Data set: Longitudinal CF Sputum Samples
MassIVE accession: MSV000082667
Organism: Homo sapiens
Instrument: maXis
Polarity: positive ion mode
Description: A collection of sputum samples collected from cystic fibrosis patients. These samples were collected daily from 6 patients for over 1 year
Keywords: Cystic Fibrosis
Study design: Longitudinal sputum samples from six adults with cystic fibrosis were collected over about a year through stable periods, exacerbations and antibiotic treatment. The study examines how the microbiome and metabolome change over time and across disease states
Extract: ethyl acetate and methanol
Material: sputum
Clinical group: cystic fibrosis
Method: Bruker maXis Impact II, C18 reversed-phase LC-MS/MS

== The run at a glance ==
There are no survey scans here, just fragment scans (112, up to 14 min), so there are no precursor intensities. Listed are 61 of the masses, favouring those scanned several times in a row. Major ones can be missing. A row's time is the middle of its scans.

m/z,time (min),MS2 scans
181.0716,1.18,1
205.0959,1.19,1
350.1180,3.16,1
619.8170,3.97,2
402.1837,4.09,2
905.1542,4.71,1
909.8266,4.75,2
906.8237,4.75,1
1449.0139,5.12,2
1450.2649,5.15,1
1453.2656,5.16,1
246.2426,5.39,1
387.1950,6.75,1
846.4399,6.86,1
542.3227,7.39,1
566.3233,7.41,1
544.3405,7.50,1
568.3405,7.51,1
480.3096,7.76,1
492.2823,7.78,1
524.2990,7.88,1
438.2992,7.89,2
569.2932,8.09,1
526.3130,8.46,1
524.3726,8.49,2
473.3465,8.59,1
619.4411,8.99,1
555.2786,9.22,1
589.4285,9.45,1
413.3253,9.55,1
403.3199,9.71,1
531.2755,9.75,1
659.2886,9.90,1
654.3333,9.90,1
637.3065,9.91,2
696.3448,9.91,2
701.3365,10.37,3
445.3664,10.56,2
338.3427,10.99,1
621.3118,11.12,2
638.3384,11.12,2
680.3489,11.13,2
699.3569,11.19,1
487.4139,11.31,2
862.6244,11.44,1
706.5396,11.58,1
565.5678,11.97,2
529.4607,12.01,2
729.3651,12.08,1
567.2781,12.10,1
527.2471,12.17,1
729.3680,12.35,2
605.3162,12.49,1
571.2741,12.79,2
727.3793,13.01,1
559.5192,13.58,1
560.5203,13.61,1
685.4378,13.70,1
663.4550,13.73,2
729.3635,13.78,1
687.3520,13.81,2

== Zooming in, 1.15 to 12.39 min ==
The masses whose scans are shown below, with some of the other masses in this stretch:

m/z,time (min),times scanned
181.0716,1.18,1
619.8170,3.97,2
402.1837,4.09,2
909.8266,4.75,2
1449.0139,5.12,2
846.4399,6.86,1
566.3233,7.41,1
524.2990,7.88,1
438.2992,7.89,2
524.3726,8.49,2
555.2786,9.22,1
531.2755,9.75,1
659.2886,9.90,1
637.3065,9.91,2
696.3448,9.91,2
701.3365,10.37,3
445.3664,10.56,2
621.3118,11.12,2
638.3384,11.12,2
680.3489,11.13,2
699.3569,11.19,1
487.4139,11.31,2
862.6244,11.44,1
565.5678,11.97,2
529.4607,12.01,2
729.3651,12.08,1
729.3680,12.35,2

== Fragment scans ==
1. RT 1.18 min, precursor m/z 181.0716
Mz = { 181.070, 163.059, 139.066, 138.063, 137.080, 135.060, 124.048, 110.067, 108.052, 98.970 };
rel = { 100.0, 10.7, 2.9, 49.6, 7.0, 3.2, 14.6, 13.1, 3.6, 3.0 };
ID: Ion formula probably C7H9N4O2+. This scan alone may not settle the call.

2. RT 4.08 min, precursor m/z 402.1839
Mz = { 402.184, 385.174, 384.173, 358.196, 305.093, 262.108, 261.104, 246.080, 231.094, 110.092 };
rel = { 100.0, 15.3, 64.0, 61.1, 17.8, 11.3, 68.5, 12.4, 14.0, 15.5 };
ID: [M+H]+ of C21H24FN3O4; best candidate, uncertain: moxifloxacin, COc1c(N2CC3CCCNC3C2)c(F)cc2c(=O)c(C(=O)O)cn(C3CC3)c12. Confidence 0.67. Likely class: Quinolines and derivatives.
Ranked candidates for C21H24FN3O4 [M+H]+:
  moxifloxacin, COc1c(N2CC3CCCNC3C2)c(F)cc2c(=O)c(C(=O)O)cn(C3CC3)c12 (0.67)
  COc1c(N2CCC(=CCN)CC2)c(F)cc2c(=O)c(C(=O)O)cn(C3CC3)c12 (0.05)
  COc1c(N2CCC3CC(N)C3C2)c(F)cc2c(=O)c(C(=O)O)cn(C3CC3)c12 (0.04)
  COc1c(N2CC3C(N)CC3(C)C2)c(F)cc2c(=O)c(C(=O)O)cn(C3CC3)c12 (0.04)
  COc1cc2c(=O)c(C(=O)O)cn(C3CC3)c2c(F)c1N1CC2CCCNC2C1 (0.03)
  not listed (0.17)
Peak assignments:
  m/z 231.094 C13H12FN2O+
  m/z 261.104 C14H14FN2O2+
  m/z 305.093 C15H14FN2O4+ loss of C6H11N
  m/z 384.173 C21H23FN3O3+ loss of H2O
  m/z 402.184 C21H25FN3O4+ (precursor)

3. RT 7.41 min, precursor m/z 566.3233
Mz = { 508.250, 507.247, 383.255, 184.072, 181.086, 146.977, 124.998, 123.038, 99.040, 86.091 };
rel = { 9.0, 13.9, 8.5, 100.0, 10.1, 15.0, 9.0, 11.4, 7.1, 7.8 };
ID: Ion formula probably C28H50NNaO7P+. This ion alone may not settle the call. Confidence 0.61.
Peak assignments:
  m/z 99.040 C3H8NaO2+
  m/z 181.086 C10H13O3+
  m/z 507.247 C25H41NaO7P+ loss of C3H9N

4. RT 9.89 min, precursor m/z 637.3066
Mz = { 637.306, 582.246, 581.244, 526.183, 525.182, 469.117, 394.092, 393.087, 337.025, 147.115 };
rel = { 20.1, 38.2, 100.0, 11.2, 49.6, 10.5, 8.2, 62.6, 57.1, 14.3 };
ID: Ion formula probably C33H51O8P2+. Confidence 0.58.
Ranked candidates for C33H50O8P2 [M+H]+:
  CC(C)(C)c1ccc(OP2(=O)OCC3(CO2)COP(=O)(Oc2ccc(C(C)(C)C)cc2C(C)(C)C)OC3)c(C(C)(C)C)c1 (0.47)
  not listed (0.53)
Peak assignments:
  m/z 147.115 C11H15+
  m/z 393.087 C15H23O8P2+
  m/z 469.117 C21H27O8P2+
  m/z 525.182 C25H35O8P2+
  m/z 581.244 C29H43O8P2+ loss of C4H8
  m/z 637.306 C33H51O8P2+ (precursor)

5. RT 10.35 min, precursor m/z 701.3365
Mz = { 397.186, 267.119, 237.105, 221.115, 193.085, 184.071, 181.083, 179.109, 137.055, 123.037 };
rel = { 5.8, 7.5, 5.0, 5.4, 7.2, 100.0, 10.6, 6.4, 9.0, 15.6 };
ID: Tentative formulas, best first: C41H47F2N2O6+ 0.88. The first would be C41H46F2N2O6 as [M+H]+. Under C41H47F2N2O6+: assigned ions: 193.085 C11H13O3+, 179.109 C8H16FO3+, 137.055 C3H9N2O4+. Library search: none.

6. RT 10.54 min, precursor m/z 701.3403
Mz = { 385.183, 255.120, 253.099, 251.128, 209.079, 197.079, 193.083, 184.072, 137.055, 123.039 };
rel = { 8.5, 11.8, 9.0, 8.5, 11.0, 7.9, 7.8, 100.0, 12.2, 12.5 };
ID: Tentative formulas, best first: C41H47F2N2O6+ 0.84. The first would be C41H46F2N2O6 as [M+H]+. Under C41H47F2N2O6+: assigned product ions: 209.079 C11H13O4+, 197.079 C10H13O4+, 193.083 C12H11F2+, 137.055 C3H9N2O4+. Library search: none.

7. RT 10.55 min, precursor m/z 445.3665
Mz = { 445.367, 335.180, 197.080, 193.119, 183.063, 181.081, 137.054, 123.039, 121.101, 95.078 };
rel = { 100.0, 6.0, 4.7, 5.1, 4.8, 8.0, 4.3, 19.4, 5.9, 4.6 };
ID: Ion formula probably C29H49O3+. This scan alone may not settle the call.

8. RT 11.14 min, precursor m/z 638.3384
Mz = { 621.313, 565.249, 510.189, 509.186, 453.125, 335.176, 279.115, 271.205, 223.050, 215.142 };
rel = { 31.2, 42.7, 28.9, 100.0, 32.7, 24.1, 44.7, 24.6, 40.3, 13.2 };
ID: [M+NH4]+ of C33H50O7P2; best candidate, uncertain: CC(C)(C)c1ccc(OP2OCC3(CO2)COP(=O)(Oc2ccc(C(C)(C)C)cc2C(C)(C)C)OC3)c(C(C)(C)C)c1. Confidence 0.53.
Ranked candidates for C33H50O7P2 [M+NH4]+:
  CC(C)(C)c1ccc(OP2OCC3(CO2)COP(=O)(Oc2ccc(C(C)(C)C)cc2C(C)(C)C)OC3)c(C(C)(C)C)c1 (0.53)
  not listed (0.47)
Peak assignments:
  m/z 215.142 C15H19O+
  m/z 271.205 C19H27O+
  m/z 453.125 C21H27O7P2+
  m/z 509.186 C25H35O7P2+
  m/z 565.249 C29H43O7P2+ loss of C4H11N
  m/z 621.313 C33H51O7P2+ loss of NH3

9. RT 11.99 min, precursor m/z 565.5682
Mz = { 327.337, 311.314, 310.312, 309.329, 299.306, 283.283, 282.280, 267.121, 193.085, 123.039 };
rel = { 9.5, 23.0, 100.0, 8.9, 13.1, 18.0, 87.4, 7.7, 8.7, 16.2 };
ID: Tentatively N-[2-(hexadecanoylamino)ethyl]octadecanamide, CCCCCCCCCCCCCCCCCC(=O)NCCNC(=O)CCCCCCCCCCCCCCC or a related isomer (C36H72N2O2, [M+H]+). This scan alone may not settle the call. Confidence 0.69.
Peak assignments:
  m/z 282.280 C18H36NO+
  m/z 299.306 C18H39N2O+
  m/z 310.312 C20H40NO+
  m/z 327.337 C20H43N2O+

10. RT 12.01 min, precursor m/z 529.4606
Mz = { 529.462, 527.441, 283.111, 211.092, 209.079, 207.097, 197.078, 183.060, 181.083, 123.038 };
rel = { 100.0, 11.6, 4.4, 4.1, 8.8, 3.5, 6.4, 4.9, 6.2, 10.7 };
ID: Ion formula C33H62NaO3+; adduct and structure open. This ion alone may not settle the call.

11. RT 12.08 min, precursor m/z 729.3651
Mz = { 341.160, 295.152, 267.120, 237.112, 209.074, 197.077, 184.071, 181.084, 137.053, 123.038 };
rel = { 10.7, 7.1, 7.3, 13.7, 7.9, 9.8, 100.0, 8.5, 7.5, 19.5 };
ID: No confident formula. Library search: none.

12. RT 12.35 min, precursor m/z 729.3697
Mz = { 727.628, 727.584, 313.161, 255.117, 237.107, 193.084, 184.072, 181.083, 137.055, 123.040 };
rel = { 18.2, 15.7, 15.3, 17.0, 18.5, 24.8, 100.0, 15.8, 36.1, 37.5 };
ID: No confident formula. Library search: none.

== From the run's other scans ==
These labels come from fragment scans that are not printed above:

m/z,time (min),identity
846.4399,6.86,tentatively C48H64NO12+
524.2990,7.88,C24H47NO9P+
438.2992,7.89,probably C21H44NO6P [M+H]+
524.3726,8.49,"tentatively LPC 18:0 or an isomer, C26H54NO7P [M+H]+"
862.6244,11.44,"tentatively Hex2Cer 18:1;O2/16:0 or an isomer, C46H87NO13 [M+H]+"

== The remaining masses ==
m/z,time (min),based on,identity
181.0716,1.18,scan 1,tentatively C7H9N4O2+
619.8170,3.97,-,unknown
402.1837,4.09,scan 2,"tentatively moxifloxacin, C21H24FN3O4 [M+H]+"
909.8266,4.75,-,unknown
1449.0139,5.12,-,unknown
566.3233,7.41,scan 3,tentatively C28H50NNaO7P+
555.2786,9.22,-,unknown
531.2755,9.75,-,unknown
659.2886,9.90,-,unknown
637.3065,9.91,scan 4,tentatively C33H51O8P2+
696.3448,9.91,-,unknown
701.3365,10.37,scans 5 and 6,unknown
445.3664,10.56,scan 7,tentatively C29H49O3+
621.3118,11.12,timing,"probably [M+H]+ of the molecule that gives 638.3384 (C33H50O7P2), usually a lab contaminant"
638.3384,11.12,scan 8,"tentatively CC(C)(C)c1ccc(OP2OCC3(CO2)COP(=O)(Oc2ccc(C(C)(C)C)cc2C(C)(C)C)OC3)c(C(C)(C)C)c1, C33H50O7P2 [M+NH4]+, usually a lab contaminant"
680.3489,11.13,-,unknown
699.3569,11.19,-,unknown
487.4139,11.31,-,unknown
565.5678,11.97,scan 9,"tentatively N-[2-(hexadecanoylamino)ethyl]octadecanamide or an isomer, C36H72N2O2 [M+H]+, usually a lab contaminant"
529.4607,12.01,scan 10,probably C33H62NaO3+
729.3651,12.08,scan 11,unknown
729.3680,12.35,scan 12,unknown

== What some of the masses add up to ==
- At 11.12 min, 2 masses probably come from one molecule, tentatively CC(C)(C)c1ccc(OP2OCC3(CO2)COP(=O)(Oc2ccc(C(C)(C)C)cc2C(C)(C)C)OC3)c(C(C)(C)C)c1 (C33H50O7P2), usually a lab contaminant: 638.3384 [M+NH4]+ and 621.3118 [M+H]+.